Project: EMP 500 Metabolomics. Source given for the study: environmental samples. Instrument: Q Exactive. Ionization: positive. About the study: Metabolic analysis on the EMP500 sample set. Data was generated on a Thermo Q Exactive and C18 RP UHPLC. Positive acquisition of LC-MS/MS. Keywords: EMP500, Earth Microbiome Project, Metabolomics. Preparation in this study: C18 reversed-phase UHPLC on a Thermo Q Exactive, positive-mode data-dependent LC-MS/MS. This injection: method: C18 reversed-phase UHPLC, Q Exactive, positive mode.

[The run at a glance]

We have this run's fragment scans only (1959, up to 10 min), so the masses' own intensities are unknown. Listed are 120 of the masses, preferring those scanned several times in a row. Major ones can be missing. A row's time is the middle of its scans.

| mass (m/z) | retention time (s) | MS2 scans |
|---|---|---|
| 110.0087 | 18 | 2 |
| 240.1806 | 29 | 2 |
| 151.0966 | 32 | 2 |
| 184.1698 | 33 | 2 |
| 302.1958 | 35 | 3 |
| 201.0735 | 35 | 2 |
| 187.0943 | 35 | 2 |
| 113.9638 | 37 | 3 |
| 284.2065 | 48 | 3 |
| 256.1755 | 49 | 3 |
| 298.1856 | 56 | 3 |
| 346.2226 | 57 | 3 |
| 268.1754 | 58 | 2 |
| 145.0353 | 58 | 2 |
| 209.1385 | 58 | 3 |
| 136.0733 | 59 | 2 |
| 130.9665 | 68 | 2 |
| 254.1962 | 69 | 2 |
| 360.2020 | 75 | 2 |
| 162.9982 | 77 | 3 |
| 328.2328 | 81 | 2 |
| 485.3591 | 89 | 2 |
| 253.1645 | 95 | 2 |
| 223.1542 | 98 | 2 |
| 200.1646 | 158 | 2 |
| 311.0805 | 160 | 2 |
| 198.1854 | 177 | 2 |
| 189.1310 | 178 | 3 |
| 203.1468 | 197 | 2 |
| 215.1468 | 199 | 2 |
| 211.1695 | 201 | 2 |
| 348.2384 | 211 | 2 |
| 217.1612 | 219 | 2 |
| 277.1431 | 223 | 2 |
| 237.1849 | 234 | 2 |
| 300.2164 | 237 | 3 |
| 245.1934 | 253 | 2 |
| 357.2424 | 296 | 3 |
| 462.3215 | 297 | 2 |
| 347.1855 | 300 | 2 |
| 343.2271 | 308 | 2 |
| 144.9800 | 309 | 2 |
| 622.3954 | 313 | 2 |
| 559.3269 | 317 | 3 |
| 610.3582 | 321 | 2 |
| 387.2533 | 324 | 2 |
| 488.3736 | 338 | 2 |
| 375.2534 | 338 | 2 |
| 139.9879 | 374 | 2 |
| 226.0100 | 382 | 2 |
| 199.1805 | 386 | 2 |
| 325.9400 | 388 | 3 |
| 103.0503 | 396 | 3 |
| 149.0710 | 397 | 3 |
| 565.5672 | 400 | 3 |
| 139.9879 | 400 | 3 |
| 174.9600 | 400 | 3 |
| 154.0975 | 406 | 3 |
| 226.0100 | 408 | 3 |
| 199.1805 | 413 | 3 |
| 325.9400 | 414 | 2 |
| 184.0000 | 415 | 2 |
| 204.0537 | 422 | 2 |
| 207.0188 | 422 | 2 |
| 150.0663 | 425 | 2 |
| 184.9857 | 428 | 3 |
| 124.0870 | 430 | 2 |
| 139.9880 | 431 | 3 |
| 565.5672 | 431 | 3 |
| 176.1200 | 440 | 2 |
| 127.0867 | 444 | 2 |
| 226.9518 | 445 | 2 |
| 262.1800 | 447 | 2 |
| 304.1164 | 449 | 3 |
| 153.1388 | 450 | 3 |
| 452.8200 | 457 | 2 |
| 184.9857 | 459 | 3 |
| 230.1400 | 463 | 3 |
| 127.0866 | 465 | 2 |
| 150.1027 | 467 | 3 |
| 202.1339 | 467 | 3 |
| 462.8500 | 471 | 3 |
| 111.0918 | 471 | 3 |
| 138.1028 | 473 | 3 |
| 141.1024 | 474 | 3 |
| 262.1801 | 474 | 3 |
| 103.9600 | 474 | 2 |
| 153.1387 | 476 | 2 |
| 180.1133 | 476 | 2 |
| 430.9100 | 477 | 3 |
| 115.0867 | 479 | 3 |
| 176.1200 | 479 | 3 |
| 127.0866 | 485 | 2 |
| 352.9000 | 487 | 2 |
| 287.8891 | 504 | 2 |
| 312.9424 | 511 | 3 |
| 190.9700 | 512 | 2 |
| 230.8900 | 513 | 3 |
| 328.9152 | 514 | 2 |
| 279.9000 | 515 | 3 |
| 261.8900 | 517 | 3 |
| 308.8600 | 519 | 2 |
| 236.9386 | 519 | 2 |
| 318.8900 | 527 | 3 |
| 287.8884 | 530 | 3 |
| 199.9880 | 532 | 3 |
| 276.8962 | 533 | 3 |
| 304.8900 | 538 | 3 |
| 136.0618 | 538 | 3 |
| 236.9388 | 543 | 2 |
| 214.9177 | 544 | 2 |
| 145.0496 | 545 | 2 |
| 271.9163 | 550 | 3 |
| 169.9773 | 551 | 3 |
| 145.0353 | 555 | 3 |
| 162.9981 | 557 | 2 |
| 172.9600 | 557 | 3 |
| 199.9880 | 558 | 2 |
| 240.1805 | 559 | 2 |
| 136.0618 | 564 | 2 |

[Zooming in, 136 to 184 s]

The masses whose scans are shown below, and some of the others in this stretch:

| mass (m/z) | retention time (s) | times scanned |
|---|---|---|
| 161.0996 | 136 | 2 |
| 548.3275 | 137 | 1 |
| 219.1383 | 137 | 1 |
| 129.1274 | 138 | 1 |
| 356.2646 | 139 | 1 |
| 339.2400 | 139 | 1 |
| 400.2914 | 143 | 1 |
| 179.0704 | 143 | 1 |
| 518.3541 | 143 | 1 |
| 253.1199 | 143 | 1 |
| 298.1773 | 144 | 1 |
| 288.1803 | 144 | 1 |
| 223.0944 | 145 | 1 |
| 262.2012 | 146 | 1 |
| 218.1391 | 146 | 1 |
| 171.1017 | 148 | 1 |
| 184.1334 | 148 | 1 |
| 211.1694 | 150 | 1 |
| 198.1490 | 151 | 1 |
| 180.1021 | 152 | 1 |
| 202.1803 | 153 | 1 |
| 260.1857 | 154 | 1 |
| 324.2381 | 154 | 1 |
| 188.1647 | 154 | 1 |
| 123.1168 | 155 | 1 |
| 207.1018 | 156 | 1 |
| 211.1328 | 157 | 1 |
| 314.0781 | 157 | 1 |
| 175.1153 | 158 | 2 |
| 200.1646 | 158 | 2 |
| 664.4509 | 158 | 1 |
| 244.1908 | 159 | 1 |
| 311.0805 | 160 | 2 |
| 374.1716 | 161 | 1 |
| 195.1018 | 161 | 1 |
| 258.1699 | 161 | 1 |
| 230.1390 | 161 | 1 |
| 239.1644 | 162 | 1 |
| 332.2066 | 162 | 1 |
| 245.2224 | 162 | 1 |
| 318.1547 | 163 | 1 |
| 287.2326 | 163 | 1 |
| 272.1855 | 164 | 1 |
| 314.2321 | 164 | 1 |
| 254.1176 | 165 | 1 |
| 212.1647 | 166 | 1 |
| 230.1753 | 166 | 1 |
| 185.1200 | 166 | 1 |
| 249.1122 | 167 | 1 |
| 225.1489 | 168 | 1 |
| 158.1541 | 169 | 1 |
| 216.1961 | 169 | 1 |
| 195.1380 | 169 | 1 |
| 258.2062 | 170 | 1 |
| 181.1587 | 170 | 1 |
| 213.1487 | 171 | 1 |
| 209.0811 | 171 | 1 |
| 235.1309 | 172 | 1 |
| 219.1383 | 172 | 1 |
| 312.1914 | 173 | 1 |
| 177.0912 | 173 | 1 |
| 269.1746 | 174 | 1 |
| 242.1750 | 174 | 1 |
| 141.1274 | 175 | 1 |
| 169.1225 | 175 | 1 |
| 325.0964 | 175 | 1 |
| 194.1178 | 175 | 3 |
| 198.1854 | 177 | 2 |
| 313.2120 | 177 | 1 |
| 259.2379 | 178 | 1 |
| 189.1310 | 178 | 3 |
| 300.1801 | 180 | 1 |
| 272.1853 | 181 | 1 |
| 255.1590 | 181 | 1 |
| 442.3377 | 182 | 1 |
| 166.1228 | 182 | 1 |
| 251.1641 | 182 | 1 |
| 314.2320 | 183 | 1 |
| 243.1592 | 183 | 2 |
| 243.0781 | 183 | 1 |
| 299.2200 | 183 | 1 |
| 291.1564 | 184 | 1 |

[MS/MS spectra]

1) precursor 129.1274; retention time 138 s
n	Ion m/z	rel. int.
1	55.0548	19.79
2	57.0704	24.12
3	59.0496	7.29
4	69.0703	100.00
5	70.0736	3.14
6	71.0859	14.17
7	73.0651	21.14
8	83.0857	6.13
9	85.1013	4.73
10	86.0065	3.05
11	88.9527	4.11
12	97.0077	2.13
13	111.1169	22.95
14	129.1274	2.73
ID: Composition C8H17O+; not identified further. (p = 1.00).
Assigned peaks:
55.0548 = C4H7+ (C4H10O lost)
57.0704 = C4H9+ (C4H8O lost)
59.0496 = C3H7O+ (C5H10 lost)
69.0703 = C5H9+ (C3H8O lost)
71.0859 = C5H11+ (C3H6O lost)
73.0651 = C4H9O+ (C4H8 lost)
83.0857 = C6H11+ (C2H6O lost)
85.1013 = C6H13+ (C2H4O lost)
111.1169 = C8H15+ (H2O lost)
129.1274 = C8H17O+ (precursor)

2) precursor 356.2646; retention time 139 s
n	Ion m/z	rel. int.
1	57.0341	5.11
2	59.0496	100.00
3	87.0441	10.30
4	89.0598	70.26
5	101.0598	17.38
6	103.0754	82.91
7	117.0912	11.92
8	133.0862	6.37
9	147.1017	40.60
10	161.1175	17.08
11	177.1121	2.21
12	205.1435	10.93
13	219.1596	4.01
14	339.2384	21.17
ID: Ion C16H38NO7+, likely [M+NH4]+ of C16H34O7; structure open. (p = 0.98). Class: Organooxygen compounds.
Assigned peaks:
57.0341 = C3H5O+
59.0496 = C3H7O+
87.0441 = C4H7O2+
89.0598 = C4H9O2+
101.0598 = C5H9O2+
103.0754 = C5H11O2+
117.0912 = C6H13O2+
133.0862 = C6H13O3+
147.1017 = C7H15O3+
161.1175 = C8H17O3+
339.2384 = C16H35O7+ (NH3 lost)

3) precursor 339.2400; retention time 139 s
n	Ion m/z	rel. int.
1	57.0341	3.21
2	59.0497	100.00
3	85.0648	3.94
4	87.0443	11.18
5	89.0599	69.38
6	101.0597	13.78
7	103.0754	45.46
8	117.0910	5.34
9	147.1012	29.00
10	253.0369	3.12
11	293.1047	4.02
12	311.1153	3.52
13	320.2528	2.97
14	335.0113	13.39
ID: Ion C16H35O7+, likely [M+H]+ of C16H34O7; structure open. (p = 0.97). Class: Organooxygen compounds.
Assigned peaks:
59.0497 = C3H7O+
87.0443 = C4H7O2+
89.0599 = C4H9O2+
101.0597 = C5H9O2+
103.0754 = C5H11O2+
117.0910 = C6H13O2+
147.1012 = C7H15O3+ (C9H20O4 lost)

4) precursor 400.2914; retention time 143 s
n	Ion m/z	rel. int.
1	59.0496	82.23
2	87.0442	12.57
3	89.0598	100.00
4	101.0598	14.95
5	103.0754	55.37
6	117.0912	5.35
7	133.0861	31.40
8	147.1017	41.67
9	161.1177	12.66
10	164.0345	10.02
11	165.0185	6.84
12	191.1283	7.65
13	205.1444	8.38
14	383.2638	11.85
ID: Ion C18H42NO8+, likely [M+NH4]+ of C18H38O8; structure open. (p = 0.99). Class: Organooxygen compounds.
Assigned peaks:
59.0496 = C3H7O+
87.0442 = C4H7O2+
89.0598 = C4H9O2+
101.0598 = C5H9O2+
103.0754 = C5H11O2+
117.0912 = C6H13O2+
133.0861 = C6H13O3+
147.1017 = C7H15O3+
161.1177 = C8H17O3+
191.1283 = C9H19O4+
205.1444 = C10H21O4+
383.2638 = C18H39O8+ (NH3 lost)

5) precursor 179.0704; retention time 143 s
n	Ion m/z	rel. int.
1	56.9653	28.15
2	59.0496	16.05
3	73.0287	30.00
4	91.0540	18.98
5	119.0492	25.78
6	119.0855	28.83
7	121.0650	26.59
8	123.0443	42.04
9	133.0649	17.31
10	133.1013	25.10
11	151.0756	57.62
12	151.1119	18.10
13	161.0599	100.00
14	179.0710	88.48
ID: Composition C10H11O3+; not identified further. (p = 1.00).
Assigned peaks:
59.0496 = C3H7O+ (C7H4O2 lost)
73.0287 = C3H5O2+ (C7H6O lost)
91.0540 = C7H7+ (C3H4O3 lost)
119.0492 = C8H7O+ (C2H4O2 lost)
121.0650 = C8H9O+ (C2H2O2 lost)
123.0443 = C7H7O2+ (C3H4O lost)
133.0649 = C9H9O+ (CH2O2 lost)
151.0756 = C9H11O2+ (CO lost)
161.0599 = C10H9O2+ (H2O lost)
179.0710 = C10H11O3+ (precursor)

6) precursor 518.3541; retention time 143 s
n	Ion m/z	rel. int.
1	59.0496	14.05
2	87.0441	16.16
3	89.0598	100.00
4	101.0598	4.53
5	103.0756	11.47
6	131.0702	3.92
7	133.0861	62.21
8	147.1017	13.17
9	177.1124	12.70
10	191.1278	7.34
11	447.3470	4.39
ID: Ion C23H52NO11+, likely [M+NH4]+ of C23H48O11; structure open. (p = 0.97). Class: Organooxygen compounds.
Assigned peaks:
59.0496 = C3H7O+
87.0441 = C4H7O2+
89.0598 = C4H9O2+
101.0598 = C5H9O2+
103.0756 = C5H11O2+
133.0861 = C6H13O3+
147.1017 = C7H15O3+
177.1124 = C8H17O4+
191.1278 = C9H19O4+

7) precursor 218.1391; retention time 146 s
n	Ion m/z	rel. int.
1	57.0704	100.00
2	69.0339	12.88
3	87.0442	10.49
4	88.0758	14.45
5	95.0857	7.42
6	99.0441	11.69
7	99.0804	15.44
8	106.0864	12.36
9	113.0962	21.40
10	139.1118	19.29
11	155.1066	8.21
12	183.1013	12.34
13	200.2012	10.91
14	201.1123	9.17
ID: Composition C10H20NO4+; not identified further. (p = 1.00).
Assigned peaks:
57.0704 = C4H9+ (C6H11NO4 lost)
69.0339 = C4H5O+ (C6H15NO3 lost)
87.0442 = C4H7O2+ (C6H13NO2 lost)
95.0857 = C7H11+ (C3H9NO4 lost)
99.0441 = C5H7O2+ (C5H13NO2 lost)
99.0804 = C6H11O+ (C4H9NO3 lost)
113.0962 = C7H13O+ (C3H7NO3 lost)
139.1118 = C9H15O+ (CH5NO3 lost)
155.1066 = C9H15O2+ (CH5NO2 lost)
183.1013 = C10H15O3+ (H2O + NH3 lost)
201.1123 = C10H17O4+ (NH3 lost)

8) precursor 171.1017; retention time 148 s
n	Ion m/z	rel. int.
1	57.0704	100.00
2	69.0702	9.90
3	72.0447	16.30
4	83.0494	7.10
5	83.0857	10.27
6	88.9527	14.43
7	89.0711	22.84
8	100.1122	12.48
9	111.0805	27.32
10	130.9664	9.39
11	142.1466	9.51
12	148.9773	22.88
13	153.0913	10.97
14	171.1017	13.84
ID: Composition C9H15O3+; not identified further. (p = 0.99).
Assigned peaks:
57.0704 = C4H9+ (C5H6O3 lost)
69.0702 = C5H9+ (C4H6O3 lost)
83.0494 = C5H7O+ (C4H8O2 lost)
83.0857 = C6H11+ (C3H4O3 lost)
111.0805 = C7H11O+ (C2H4O2 lost)
153.0913 = C9H13O2+ (H2O lost)
171.1017 = C9H15O3+ (precursor)

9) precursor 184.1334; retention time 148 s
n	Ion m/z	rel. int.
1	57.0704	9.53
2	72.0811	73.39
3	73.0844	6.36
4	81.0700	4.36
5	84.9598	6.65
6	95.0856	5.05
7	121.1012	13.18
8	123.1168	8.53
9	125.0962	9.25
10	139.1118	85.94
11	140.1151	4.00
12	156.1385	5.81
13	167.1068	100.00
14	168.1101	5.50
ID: Composition C10H18NO2+; not identified further. (p = 1.00).
Assigned peaks:
57.0704 = C4H9+ (C6H9NO2 lost)
72.0811 = C4H10N+ (C6H8O2 lost)
81.0700 = C6H9+ (C4H9NO2 lost)
95.0856 = C7H11+ (C3H7NO2 lost)
121.1012 = C9H13+ (CH5NO2 lost)
123.1168 = C9H15+ (CH3NO2 lost)
125.0962 = C8H13O+ (C2H5NO lost)
139.1118 = C9H15O+ (CH3NO lost)
156.1385 = C9H18NO+ (CO lost)
167.1068 = C10H15O2+ (NH3 lost)

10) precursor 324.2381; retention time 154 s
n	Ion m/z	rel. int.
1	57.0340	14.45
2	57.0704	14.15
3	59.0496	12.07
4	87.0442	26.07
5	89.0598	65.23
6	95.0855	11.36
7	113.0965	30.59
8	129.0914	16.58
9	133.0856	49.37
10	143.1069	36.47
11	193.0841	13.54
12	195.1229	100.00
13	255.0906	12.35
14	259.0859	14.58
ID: Ion C15H34NO6+, likely [M+NH4]+ of C15H30O6; structure open. (p = 0.94). Class: Organooxygen compounds.
Assigned peaks:
57.0340 = C3H5O+
57.0704 = C4H9+
59.0496 = C3H7O+
87.0442 = C4H7O2+
89.0598 = C4H9O2+
95.0855 = C7H11+
113.0965 = C7H13O+
129.0914 = C7H13O2+
133.0856 = C6H13O3+ (C9H21NO3 lost)
143.1069 = C8H15O2+
195.1229 = C8H19O5+ (C7H15NO lost)

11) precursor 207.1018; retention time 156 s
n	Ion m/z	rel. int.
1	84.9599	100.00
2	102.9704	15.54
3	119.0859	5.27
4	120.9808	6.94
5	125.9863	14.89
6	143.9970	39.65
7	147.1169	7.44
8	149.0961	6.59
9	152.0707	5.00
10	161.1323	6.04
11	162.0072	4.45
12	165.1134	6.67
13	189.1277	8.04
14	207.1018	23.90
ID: Reads as calcium adduct ion (CaC6H19N2O3+). (p = 0.75)

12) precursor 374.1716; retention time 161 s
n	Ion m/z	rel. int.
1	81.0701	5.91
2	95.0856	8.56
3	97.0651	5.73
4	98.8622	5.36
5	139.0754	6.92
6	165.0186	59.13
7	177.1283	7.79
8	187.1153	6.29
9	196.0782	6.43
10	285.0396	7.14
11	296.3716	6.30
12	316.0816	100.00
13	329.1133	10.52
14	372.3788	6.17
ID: Neutral losses: C2H7N to 329.1133. Small ions: 97.0651 C6H9O+, 95.0856 C7H11+, 81.0701 C6H9+.

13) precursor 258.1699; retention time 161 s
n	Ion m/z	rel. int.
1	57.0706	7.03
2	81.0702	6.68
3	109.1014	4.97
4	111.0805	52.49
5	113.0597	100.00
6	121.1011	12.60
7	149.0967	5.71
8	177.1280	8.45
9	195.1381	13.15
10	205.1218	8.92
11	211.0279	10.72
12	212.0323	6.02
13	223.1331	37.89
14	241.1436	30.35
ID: Composition C13H24NO4+; not identified further. (p = 1.00).
Assigned peaks:
57.0706 = C4H9+
81.0702 = C6H9+ (C7H15NO4 lost)
109.1014 = C8H13+ (C5H11NO4 lost)
111.0805 = C7H11O+ (C6H13NO3 lost)
113.0597 = C6H9O2+ (C7H15NO2 lost)
121.1011 = C9H13+ (C4H11NO4 lost)
149.0967 = C10H13O+
177.1280 = C12H17O+
195.1381 = C12H19O2+ (CH5NO2 lost)
205.1218 = C13H17O2+ (2 H2O + NH3 lost)
223.1331 = C13H19O3+ (H2O + NH3 lost)
241.1436 = C13H21O4+ (NH3 lost)

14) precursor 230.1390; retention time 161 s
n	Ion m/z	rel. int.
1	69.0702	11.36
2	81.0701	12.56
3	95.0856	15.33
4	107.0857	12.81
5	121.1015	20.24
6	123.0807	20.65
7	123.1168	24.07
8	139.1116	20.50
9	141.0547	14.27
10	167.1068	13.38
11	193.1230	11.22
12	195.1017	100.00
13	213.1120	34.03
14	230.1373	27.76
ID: Composition C11H20NO4+; not identified further. (p = 1.00).
Assigned peaks:
69.0702 = C5H9+ (C6H11NO4 lost)
81.0701 = C6H9+ (C5H11NO4 lost)
95.0856 = C7H11+ (C4H9NO4 lost)
107.0857 = C8H11+ (C3H9NO4 lost)
121.1015 = C9H13+ (C2H7NO4 lost)
123.0807 = C8H11O+ (C3H9NO3 lost)
123.1168 = C9H15+ (C2H5NO4 lost)
139.1116 = C9H15O+ (C2H5NO3 lost)
141.0547 = C7H9O3+ (C4H11NO lost)
167.1068 = C10H15O2+ (CH5NO2 lost)
195.1017 = C11H15O3+ (H2O + NH3 lost)
213.1120 = C11H17O4+ (NH3 lost)
230.1373 = C11H20NO4+ (precursor)

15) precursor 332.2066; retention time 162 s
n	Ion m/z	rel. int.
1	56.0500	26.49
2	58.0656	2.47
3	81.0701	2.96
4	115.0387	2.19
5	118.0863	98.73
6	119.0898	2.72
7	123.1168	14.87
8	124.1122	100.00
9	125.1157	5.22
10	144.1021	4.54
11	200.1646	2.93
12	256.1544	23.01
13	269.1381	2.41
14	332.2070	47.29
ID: Ion formula probably C16H30NO6+. (p = 0.84).
Assigned peaks:
56.0500 = C3H6N+
118.0863 = C5H12NO2+
123.1168 = C9H15+
124.1122 = C8H14N+
144.1021 = C7H14NO2+ (C9H16O4 lost)
256.1544 = C13H22NO4+ (C3H8O2 lost)
332.2070 = C16H30NO6+ (precursor)

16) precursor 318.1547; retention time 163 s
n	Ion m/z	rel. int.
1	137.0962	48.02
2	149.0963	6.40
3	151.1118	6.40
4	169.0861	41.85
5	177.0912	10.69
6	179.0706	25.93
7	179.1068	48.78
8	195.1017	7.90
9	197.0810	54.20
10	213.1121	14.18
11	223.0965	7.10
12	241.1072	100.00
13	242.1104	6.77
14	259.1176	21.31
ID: Ion C14H24NO7+, likely [M+NH4]+ of C14H20O7; structure open. (p = 1.00).
Assigned peaks:
137.0962 = C9H13O+ (C5H11NO6 lost)
149.0963 = C10H13O+ (C4H11NO6 lost)
151.1118 = C10H15O+ (C4H9NO6 lost)
169.0861 = C9H13O3+ (C5H11NO4 lost)
177.0912 = C11H13O2+
179.1068 = C11H15O2+ (C3H9NO5 lost)
195.1017 = C11H15O3+ (C3H9NO4 lost)
197.0810 = C10H13O4+ (C4H11NO3 lost)
213.1121 = C11H17O4+ (C3H7NO3 lost)
223.0965 = C12H15O4+
241.1072 = C12H17O5+ (C2H7NO2 lost)
259.1176 = C12H19O6+ (C2H5NO lost)

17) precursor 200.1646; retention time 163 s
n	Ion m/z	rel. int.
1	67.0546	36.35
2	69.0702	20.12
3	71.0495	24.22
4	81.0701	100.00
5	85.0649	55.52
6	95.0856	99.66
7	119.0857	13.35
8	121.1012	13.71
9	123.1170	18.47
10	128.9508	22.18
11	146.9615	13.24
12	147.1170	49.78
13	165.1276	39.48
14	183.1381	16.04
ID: Composition C11H22NO2+; not identified further. (p = 0.96).
Assigned peaks:
67.0546 = C5H7+ (C6H15NO2 lost)
69.0702 = C5H9+ (C6H13NO2 lost)
71.0495 = C4H7O+ (C7H15NO lost)
81.0701 = C6H9+ (C5H13NO2 lost)
85.0649 = C5H9O+ (C6H13NO lost)
95.0856 = C7H11+ (C4H11NO2 lost)
119.0857 = C9H11+
121.1012 = C9H13+
123.1170 = C9H15+ (C2H7NO2 lost)
147.1170 = C11H15+ (2 H2O + NH3 lost)
165.1276 = C11H17O+ (H2O + NH3 lost)
183.1381 = C11H19O2+ (NH3 lost)

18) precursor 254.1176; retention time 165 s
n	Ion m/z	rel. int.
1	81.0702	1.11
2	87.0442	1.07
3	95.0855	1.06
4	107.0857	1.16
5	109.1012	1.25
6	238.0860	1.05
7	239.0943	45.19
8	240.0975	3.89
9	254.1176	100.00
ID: Ion C16H16NO2+, likely [M+H]+ of C16H15NO2; structure open. (p = 0.76).
Assigned peaks:
239.0943 = C15H13NO2+•
254.1176 = C16H16NO2+ (precursor)

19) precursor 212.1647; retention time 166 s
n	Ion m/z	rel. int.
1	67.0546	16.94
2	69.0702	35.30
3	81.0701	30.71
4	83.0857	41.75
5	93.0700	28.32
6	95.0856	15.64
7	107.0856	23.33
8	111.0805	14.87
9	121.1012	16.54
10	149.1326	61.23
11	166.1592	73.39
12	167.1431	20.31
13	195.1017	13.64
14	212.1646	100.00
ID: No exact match. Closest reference: Dodecanedioic acid, O=C(O)CCCCCCCCCCC(=O)O ([M+H-H2O]+ 213.1485), shifted by -0.9840 (+HN -O). That gives C12H22NO2+. The formula is firmer than the structure.
Assigned peaks:
67.0546 = C5H7+ (C7H15NO2 lost)
69.0702 = C5H9+ (C7H13NO2 lost)
81.0701 = C6H9+ (C6H13NO2 lost)
83.0857 = C6H11+ (C6H11NO2 lost)
93.0700 = C7H9+ (C5H13NO2 lost)
95.0856 = C7H11+ (C5H11NO2 lost)
107.0856 = C8H11+ (C4H11NO2 lost)
111.0805 = C7H11O+ (C5H11NO lost)
121.1012 = C9H13+ (C3H9NO2 lost)
149.1326 = C11H17+ (CH5NO2 lost)
166.1592 = C11H20N+ (CH2O2 lost)
167.1431 = C11H19O+ (CH3NO lost)
212.1646 = C12H22NO2+ (precursor)

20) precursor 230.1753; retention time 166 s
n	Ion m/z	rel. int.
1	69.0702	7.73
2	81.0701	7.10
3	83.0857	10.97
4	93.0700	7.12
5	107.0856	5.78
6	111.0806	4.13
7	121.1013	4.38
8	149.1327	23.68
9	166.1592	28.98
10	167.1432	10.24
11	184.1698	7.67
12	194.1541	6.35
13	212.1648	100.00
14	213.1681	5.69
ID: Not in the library, but it fragments like Dodecanedioic acid (O=C(O)CCCCCCCCCCC(=O)O) offset by -0.9840 = +HN -O. That gives C12H23NO3 ([M+H]+). The link is tentative.
Assigned peaks:
69.0702 = C5H9+ (C7H15NO3 lost)
81.0701 = C6H9+ (C6H15NO3 lost)
83.0857 = C6H11+ (C6H13NO3 lost)
93.0700 = C7H9+
107.0856 = C8H11+
111.0806 = C7H11O+ (C5H13NO2 lost)
121.1013 = C9H13+
149.1327 = C11H17+
166.1592 = C11H20N+ (CH2O2 + H2O lost)
167.1432 = C11H19O+ (CH5NO2 lost)
184.1698 = C11H22NO+ (CH2O2 lost)
194.1541 = C12H20NO+ (2 H2O lost)
212.1648 = C12H22NO2+ (H2O lost)

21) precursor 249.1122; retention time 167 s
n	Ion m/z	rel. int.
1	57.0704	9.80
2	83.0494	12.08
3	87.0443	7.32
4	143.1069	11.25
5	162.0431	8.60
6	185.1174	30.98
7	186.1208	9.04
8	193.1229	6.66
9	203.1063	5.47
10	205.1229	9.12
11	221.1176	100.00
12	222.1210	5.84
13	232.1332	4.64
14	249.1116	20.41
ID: Composition C14H17O4+; not identified further. (p = 0.97).
Assigned peaks:
57.0704 = C4H9+ (C10H8O4 lost)
83.0494 = C5H7O+ (C9H10O3 lost)
87.0443 = C4H7O2+ (C10H10O2 lost)
193.1229 = C12H17O2+ (C2O2 lost)
203.1063 = C13H15O2+ (CH2O2 lost)
205.1229 = C13H17O2+ (CO2 lost)
221.1176 = C13H17O3+ (CO lost)
249.1116 = C14H17O4+ (precursor)

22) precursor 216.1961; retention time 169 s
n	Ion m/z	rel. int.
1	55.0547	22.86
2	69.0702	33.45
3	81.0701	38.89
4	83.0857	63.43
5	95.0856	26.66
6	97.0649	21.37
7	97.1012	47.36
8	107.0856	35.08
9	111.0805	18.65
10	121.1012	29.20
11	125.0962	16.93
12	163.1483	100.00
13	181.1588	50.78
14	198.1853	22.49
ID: Composition C12H26NO2+; not identified further. (p = 1.00). Class: Fatty Acyls.
Assigned peaks:
55.0547 = C4H7+ (C8H19NO2 lost)
69.0702 = C5H9+ (C7H17NO2 lost)
81.0701 = C6H9+
83.0857 = C6H11+ (C6H15NO2 lost)
95.0856 = C7H11+
97.0649 = C6H9O+
97.1012 = C7H13+ (C5H13NO2 lost)
107.0856 = C8H11+
111.0805 = C7H11O+
121.1012 = C9H13+
163.1483 = C12H19+ (2 H2O + NH3 lost)
181.1588 = C12H21O+ (H2O + NH3 lost)
198.1853 = C12H24NO+ (H2O lost)

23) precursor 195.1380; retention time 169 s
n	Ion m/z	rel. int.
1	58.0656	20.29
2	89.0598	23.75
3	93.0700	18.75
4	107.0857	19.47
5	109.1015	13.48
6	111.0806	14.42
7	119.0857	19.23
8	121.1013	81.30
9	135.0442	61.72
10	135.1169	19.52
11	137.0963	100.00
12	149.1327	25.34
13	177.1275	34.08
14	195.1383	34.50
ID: Composition C12H19O2+; not identified further. (p = 1.00).
Assigned peaks:
93.0700 = C7H9+ (C5H10O2 lost)
107.0857 = C8H11+ (C4H8O2 lost)
109.1015 = C8H13+ (C4H6O2 lost)
111.0806 = C7H11O+ (C5H8O lost)
119.0857 = C9H11+ (C3H8O2 lost)
121.1013 = C9H13+ (C3H6O2 lost)
135.1169 = C10H15+ (C2H4O2 lost)
137.0963 = C9H13O+ (C3H6O lost)
149.1327 = C11H17+ (CH2O2 lost)
177.1275 = C12H17O+ (H2O lost)
195.1383 = C12H19O2+ (precursor)

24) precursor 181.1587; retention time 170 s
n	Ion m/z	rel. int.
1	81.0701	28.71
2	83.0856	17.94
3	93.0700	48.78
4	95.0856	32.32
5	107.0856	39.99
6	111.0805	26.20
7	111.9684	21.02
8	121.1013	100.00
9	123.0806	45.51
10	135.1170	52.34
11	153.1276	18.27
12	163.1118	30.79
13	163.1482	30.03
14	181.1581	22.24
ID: Composition C12H21O+; not identified further. (p = 1.00).
Assigned peaks:
81.0701 = C6H9+ (C6H12O lost)
83.0856 = C6H11+ (C6H10O lost)
93.0700 = C7H9+ (C5H12O lost)
95.0856 = C7H11+ (C5H10O lost)
107.0856 = C8H11+ (C4H10O lost)
111.0805 = C7H11O+ (C5H10 lost)
121.1013 = C9H13+ (C3H8O lost)
123.0806 = C8H11O+ (C4H10 lost)
135.1170 = C10H15+ (C2H6O lost)
153.1276 = C10H17O+ (C2H4 lost)
163.1482 = C12H19+ (H2O lost)
181.1581 = C12H21O+ (precursor)

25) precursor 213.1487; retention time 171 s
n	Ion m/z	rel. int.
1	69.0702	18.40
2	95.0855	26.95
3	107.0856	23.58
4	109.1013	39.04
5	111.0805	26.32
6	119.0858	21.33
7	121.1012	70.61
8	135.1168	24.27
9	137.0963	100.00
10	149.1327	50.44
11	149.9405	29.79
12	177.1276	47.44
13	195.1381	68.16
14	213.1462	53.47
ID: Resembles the [M+H]+ spectrum of 2-((1S)-1-Hydroxypentyl)-4-methoxy-2,3-dihydropyran-6-one (CCCCC(O)C1CC(OC)=CC(=O)O1, m/z 215.1278); the precursor differs by +CH2 -O. That gives C12H20O3 ([M+H]+). The scaffold is a hypothesis.
Assigned peaks:
69.0702 = C5H9+ (C7H12O3 lost)
95.0855 = C7H11+ (C5H10O3 lost)
107.0856 = C8H11+ (C4H10O3 lost)
109.1013 = C8H13+ (C4H8O3 lost)
111.0805 = C7H11O+ (C5H10O2 lost)
119.0858 = C9H11+
121.1012 = C9H13+ (C3H8O3 lost)
135.1168 = C10H15+ (C2H6O3 lost)
137.0963 = C9H13O+ (C3H8O2 lost)
149.1327 = C11H17+ (CH2O2 + H2O lost)
177.1276 = C12H17O+ (2 H2O lost)
195.1381 = C12H19O2+ (H2O lost)
213.1462 = C12H21O3+ (precursor)

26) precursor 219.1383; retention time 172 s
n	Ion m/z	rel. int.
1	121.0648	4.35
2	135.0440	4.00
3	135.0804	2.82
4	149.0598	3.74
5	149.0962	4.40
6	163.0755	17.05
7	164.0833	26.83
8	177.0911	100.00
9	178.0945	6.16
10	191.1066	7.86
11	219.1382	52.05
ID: Composition C14H19O2+; not identified further. (p = 0.99).
Assigned peaks:
121.0648 = C8H9O+ (C6H10O lost)
135.0440 = C8H7O2+ (C6H12 lost)
149.0962 = C10H13O+ (C4H6O lost)
163.0755 = C10H11O2+ (C4H8 lost)
164.0833 = C10H12O2+•
177.0911 = C11H13O2+ (C3H6 lost)
191.1066 = C12H15O2+ (C2H4 lost)
219.1382 = C14H19O2+ (precursor)

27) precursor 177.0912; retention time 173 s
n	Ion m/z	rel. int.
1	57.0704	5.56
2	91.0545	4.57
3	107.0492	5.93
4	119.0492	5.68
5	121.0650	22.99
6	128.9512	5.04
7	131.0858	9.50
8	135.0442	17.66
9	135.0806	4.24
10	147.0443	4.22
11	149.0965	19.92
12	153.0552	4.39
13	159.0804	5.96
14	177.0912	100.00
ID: Composition C11H13O2+; not identified further. (p = 1.00).
Assigned peaks:
57.0704 = C4H9+ (C7H4O2 lost)
91.0545 = C7H7+ (C4H6O2 lost)
107.0492 = C7H7O+ (C4H6O lost)
119.0492 = C8H7O+ (C3H6O lost)
121.0650 = C8H9O+ (C3H4O lost)
131.0858 = C10H11+ (CH2O2 lost)
135.0442 = C8H7O2+ (C3H6 lost)
135.0806 = C9H11O+ (C2H2O lost)
147.0443 = C9H7O2+ (C2H6 lost)
149.0965 = C10H13O+ (CO lost)
159.0804 = C11H11O+ (H2O lost)
177.0912 = C11H13O2+ (precursor)

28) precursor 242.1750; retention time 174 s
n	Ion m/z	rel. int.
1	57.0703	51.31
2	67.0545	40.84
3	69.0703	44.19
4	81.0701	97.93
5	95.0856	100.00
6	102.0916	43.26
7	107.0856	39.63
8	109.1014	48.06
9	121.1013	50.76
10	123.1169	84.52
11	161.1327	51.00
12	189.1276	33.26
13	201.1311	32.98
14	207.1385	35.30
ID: Composition C13H24NO3+; not identified further. (p = 1.00).
Assigned peaks:
57.0703 = C4H9+ (C9H15NO3 lost)
67.0545 = C5H7+ (C8H17NO3 lost)
69.0703 = C5H9+ (C8H15NO3 lost)
81.0701 = C6H9+ (C7H15NO3 lost)
95.0856 = C7H11+ (C6H13NO3 lost)
107.0856 = C8H11+ (C5H13NO3 lost)
109.1014 = C8H13+ (C5H11NO3 lost)
121.1013 = C9H13+ (C4H11NO3 lost)
123.1169 = C9H15+ (C4H9NO3 lost)
161.1327 = C12H17+
189.1276 = C13H17O+ (2 H2O + NH3 lost)
207.1385 = C13H19O2+ (H2O + NH3 lost)

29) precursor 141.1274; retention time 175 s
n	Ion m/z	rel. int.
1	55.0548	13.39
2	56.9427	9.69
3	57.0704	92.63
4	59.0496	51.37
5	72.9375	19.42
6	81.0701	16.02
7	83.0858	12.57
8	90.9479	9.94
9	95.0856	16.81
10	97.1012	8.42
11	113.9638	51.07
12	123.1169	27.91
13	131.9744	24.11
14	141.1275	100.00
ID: Ion C9H17O+, likely [M+H]+ of C9H16O; structure open. (p = 0.93).
Assigned peaks:
55.0548 = C4H7+ (C5H10O lost)
57.0704 = C4H9+ (C5H8O lost)
59.0496 = C3H7O+ (C6H10 lost)
81.0701 = C6H9+ (C3H8O lost)
83.0858 = C6H11+ (C3H6O lost)
95.0856 = C7H11+ (C2H6O lost)
97.1012 = C7H13+ (C2H4O lost)
123.1169 = C9H15+ (H2O lost)
141.1275 = C9H17O+ (precursor)

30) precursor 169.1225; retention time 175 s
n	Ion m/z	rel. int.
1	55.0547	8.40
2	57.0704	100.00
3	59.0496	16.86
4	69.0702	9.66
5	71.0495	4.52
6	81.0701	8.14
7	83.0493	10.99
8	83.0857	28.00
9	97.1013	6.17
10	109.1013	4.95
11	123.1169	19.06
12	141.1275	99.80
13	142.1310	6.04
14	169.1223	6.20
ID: Composition C10H17O2+; not identified further. (p = 0.99).
Assigned peaks:
55.0547 = C4H7+ (C6H10O2 lost)
57.0704 = C4H9+ (C6H8O2 lost)
59.0496 = C3H7O+ (C7H10O lost)
69.0702 = C5H9+ (C5H8O2 lost)
71.0495 = C4H7O+ (C6H10O lost)
81.0701 = C6H9+ (C4H8O2 lost)
83.0493 = C5H7O+ (C5H10O lost)
83.0857 = C6H11+ (C4H6O2 lost)
97.1013 = C7H13+ (C3H4O2 lost)
109.1013 = C8H13+ (C2H4O2 lost)
123.1169 = C9H15+ (CH2O2 lost)
141.1275 = C9H17O+ (CO lost)
169.1223 = C10H17O2+ (precursor)

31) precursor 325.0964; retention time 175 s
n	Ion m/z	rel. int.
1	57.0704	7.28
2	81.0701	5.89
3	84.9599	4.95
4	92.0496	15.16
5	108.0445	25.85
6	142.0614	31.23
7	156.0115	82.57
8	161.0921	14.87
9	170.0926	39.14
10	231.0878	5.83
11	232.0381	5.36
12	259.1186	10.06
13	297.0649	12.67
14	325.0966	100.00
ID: Ion C13H17N4O4S+, likely [M+H]+ of C13H16N4O4S; structure open. (p = 0.97). Class: Benzene and substituted derivatives.
Assigned peaks:
57.0704 = C4H9+
81.0701 = C6H9+
92.0496 = C6H6N+
108.0445 = C6H6NO+
142.0614 = C5H8N3O2+ (C8H9NO2S lost)
156.0115 = C6H6NO2S+ (C7H11N3O2 lost)
161.0921 = C6H13N2O3+ (C7H4N2OS lost)
170.0926 = C7H12N3O2+ (C6H5NO2S lost)
231.0878 = C11H11N4O2+ (C2H6O2S lost)
232.0381 = C7H10N3O4S+ (C6H7N lost)
259.1186 = C13H15N4O2+ (H2O2S lost)
297.0649 = C11H13N4O4S+ (C2H4 lost)
325.0966 = C13H17N4O4S+ (precursor)
Candidates for C13H16N4O4S [M+H]+, with the chance of each:
0.09 CCOc1nc(NS(=O)(=O)c2ccc(N)cc2)cc(OC)n1 (in silico)
0.05 CCOc1cc(NS(=O)(=O)c2ccc(N)cc2)nc(OC)n1 (in silico)
0.03 CCOc1cc(OC)nc(NS(=O)(=O)c2ccc(N)cc2)n1 (in silico)
0.83 not listed

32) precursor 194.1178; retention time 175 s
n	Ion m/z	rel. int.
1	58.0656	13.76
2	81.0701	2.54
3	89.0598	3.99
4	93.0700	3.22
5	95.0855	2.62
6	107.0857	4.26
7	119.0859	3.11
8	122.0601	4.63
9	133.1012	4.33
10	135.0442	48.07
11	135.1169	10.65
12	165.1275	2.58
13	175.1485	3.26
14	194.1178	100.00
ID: Composition C11H16NO2+; not identified further. (p = 1.00).
Assigned peaks:
58.0656 = C3H8N+ (C8H8O2 lost)
81.0701 = C6H9+ (C5H7NO2 lost)
93.0700 = C7H9+ (C4H7NO2 lost)
95.0855 = C7H11+ (C4H5NO2 lost)
107.0857 = C8H11+ (C3H5NO2 lost)
119.0859 = C9H11+ (C2H5NO2 lost)
122.0601 = C7H8NO+ (C4H8O lost)
133.1012 = C10H13+ (CH3NO2 lost)
135.0442 = C8H7O2+ (C3H9N lost)
135.1169 = C10H15+ (CHNO2 lost)
194.1178 = C11H16NO2+ (precursor)

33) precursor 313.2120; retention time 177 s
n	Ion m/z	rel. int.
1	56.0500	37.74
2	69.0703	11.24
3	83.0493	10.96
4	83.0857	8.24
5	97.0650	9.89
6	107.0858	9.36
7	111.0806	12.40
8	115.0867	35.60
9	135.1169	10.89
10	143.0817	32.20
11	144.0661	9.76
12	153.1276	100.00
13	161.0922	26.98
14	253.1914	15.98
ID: Ion C16H29N2O4+, likely [M+H]+ of C16H28N2O4; structure open. (p = 0.83). Class: Carboxylic acids and derivatives.
Assigned peaks:
56.0500 = C3H6N+
69.0703 = C5H9+
83.0493 = C5H7O+
83.0857 = C6H11+
97.0650 = C6H9O+
107.0858 = C8H11+
111.0806 = C7H11O+
115.0867 = C5H11N2O+ (C11H18O3 lost)
135.1169 = C10H15+ (C6H14N2O4 lost)
143.0817 = C6H11N2O2+ (C10H18O2 lost)
144.0661 = C6H10NO3+ (C10H19NO lost)
153.1276 = C10H17O+ (C6H12N2O3 lost)
161.0922 = C6H13N2O3+ (C10H16O lost)
253.1914 = C14H25N2O2+ (C2H4O2 lost)
Candidates for C16H28N2O4 [M+H]+, with the chance of each:
0.16 CCCCCCCC=CC(=O)NC(CCNC(C)=O)C(=O)O (in silico)
0.04 CCCCCCCC=CC(=O)N(C)C(=O)CCC(N)C(=O)O
0.80 not listed

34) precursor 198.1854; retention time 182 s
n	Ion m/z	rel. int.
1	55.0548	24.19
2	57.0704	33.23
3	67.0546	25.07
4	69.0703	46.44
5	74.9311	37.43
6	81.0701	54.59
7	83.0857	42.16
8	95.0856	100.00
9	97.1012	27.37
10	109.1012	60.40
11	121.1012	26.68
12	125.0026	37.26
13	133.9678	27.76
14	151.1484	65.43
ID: Ion C12H24NO+, likely [M+NH4]+ of C12H20O; structure open. (p = 0.97).
Assigned peaks:
55.0548 = C4H7+ (C8H17NO lost)
57.0704 = C4H9+ (C8H15NO lost)
67.0546 = C5H7+ (C7H17NO lost)
69.0703 = C5H9+ (C7H15NO lost)
81.0701 = C6H9+ (C6H15NO lost)
83.0857 = C6H11+ (C6H13NO lost)
95.0856 = C7H11+ (C5H13NO lost)
97.1012 = C7H13+ (C5H11NO lost)
109.1012 = C8H13+ (C4H11NO lost)
121.1012 = C9H13+
151.1484 = C11H19+ (CH5NO lost)

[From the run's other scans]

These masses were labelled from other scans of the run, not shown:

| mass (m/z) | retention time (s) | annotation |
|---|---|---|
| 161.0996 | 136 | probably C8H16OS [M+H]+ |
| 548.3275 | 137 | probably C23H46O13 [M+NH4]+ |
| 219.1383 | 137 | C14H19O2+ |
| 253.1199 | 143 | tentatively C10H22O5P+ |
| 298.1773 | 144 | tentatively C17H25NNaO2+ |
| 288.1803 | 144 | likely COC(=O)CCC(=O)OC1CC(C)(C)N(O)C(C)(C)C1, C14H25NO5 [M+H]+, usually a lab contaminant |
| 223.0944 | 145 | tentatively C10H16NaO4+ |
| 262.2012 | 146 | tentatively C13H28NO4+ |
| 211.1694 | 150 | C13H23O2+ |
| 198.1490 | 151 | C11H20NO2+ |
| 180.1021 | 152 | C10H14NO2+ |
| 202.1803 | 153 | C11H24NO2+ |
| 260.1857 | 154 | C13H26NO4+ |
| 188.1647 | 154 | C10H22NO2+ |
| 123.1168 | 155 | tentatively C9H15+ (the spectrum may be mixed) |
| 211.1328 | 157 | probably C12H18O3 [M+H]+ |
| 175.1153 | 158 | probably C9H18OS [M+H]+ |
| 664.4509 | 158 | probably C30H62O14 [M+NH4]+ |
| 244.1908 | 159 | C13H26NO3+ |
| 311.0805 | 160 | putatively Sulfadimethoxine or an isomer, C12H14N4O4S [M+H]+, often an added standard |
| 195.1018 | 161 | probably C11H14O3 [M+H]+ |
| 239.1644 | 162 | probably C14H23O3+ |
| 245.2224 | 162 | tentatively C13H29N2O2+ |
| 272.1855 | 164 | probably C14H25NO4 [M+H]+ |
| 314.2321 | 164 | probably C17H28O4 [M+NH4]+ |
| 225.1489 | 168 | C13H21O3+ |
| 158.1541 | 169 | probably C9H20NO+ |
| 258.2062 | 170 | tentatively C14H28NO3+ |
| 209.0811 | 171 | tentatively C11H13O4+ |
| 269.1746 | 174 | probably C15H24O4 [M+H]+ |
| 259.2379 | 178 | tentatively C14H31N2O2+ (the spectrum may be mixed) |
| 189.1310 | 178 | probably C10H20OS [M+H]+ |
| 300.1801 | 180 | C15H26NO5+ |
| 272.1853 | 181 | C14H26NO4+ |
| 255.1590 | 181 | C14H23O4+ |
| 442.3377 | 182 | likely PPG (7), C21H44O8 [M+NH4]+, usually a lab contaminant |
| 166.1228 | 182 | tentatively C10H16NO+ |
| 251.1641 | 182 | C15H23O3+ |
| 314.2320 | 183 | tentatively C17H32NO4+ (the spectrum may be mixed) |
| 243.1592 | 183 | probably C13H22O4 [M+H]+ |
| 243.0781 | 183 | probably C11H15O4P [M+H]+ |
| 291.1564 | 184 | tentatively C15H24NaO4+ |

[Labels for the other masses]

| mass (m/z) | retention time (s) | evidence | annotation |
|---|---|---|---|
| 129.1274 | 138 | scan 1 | C8H17O+ |
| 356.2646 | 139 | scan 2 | probably C16H34O7 [M+NH4]+ |
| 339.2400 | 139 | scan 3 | probably C16H34O7 [M+H]+ |
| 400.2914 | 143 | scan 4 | probably C18H38O8 [M+NH4]+ |
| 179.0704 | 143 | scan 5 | C10H11O3+ |
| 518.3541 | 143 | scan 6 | probably C23H48O11 [M+NH4]+ |
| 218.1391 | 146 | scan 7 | C10H20NO4+ |
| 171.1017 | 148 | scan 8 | C9H15O3+ |
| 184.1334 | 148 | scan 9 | C10H18NO2+ |
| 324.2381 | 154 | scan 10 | probably C15H30O6 [M+NH4]+ |
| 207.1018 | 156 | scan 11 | probably a calcium adduct ion |
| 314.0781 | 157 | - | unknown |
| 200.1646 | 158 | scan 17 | C11H22NO2+ |
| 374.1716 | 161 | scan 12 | unknown |
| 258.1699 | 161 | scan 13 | C13H24NO4+ |
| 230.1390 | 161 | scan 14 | C11H20NO4+ |
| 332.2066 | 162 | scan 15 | tentatively C16H30NO6+ |
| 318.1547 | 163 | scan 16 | probably C14H20O7 [M+NH4]+ |
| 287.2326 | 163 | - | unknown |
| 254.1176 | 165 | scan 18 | probably C16H15NO2 [M+H]+ |
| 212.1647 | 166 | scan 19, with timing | probably [M+H-H2O]+ of the molecule that gives 230.1753 (C12H23NO3) |
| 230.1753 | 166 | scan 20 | probably C12H23NO3 [M+H]+ |
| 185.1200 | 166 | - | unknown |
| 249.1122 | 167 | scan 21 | C14H17O4+ |
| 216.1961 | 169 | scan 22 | C12H26NO2+ |
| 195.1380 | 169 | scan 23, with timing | probably [M+H-H2O]+ of the molecule that gives 213.1487 (C12H20O3) |
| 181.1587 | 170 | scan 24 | C12H21O+ |
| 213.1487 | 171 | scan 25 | probably C12H20O3 [M+H]+ |
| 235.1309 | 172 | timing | probably [M+Na]+ of the molecule that gives 213.1487 (C12H20O3) |
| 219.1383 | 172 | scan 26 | C14H19O2+ |
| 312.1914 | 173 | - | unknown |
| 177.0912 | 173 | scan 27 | C11H13O2+ |
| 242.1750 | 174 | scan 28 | C13H24NO3+ |
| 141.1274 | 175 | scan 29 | probably C9H16O [M+H]+ |
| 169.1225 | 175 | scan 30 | C10H17O2+ |
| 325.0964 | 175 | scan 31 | probably C13H16N4O4S [M+H]+ |
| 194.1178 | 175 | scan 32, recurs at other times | C11H16NO2+ (perhaps background, or a peak's tail) |
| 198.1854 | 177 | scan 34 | probably C12H20O [M+NH4]+ |
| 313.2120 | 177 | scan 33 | probably C16H28N2O4 [M+H]+ |
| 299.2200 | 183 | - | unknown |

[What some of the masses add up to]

- At 166 s, 2 masses probably come from one molecule, C12H23NO3: 230.1753 [M+H]+ and 212.1647 [M+H-H2O]+.
- At 171 s, 3 masses probably come from one molecule, C12H20O3: 213.1487 [M+H]+, 235.1309 [M+Na]+ and 195.1380 [M+H-H2O]+.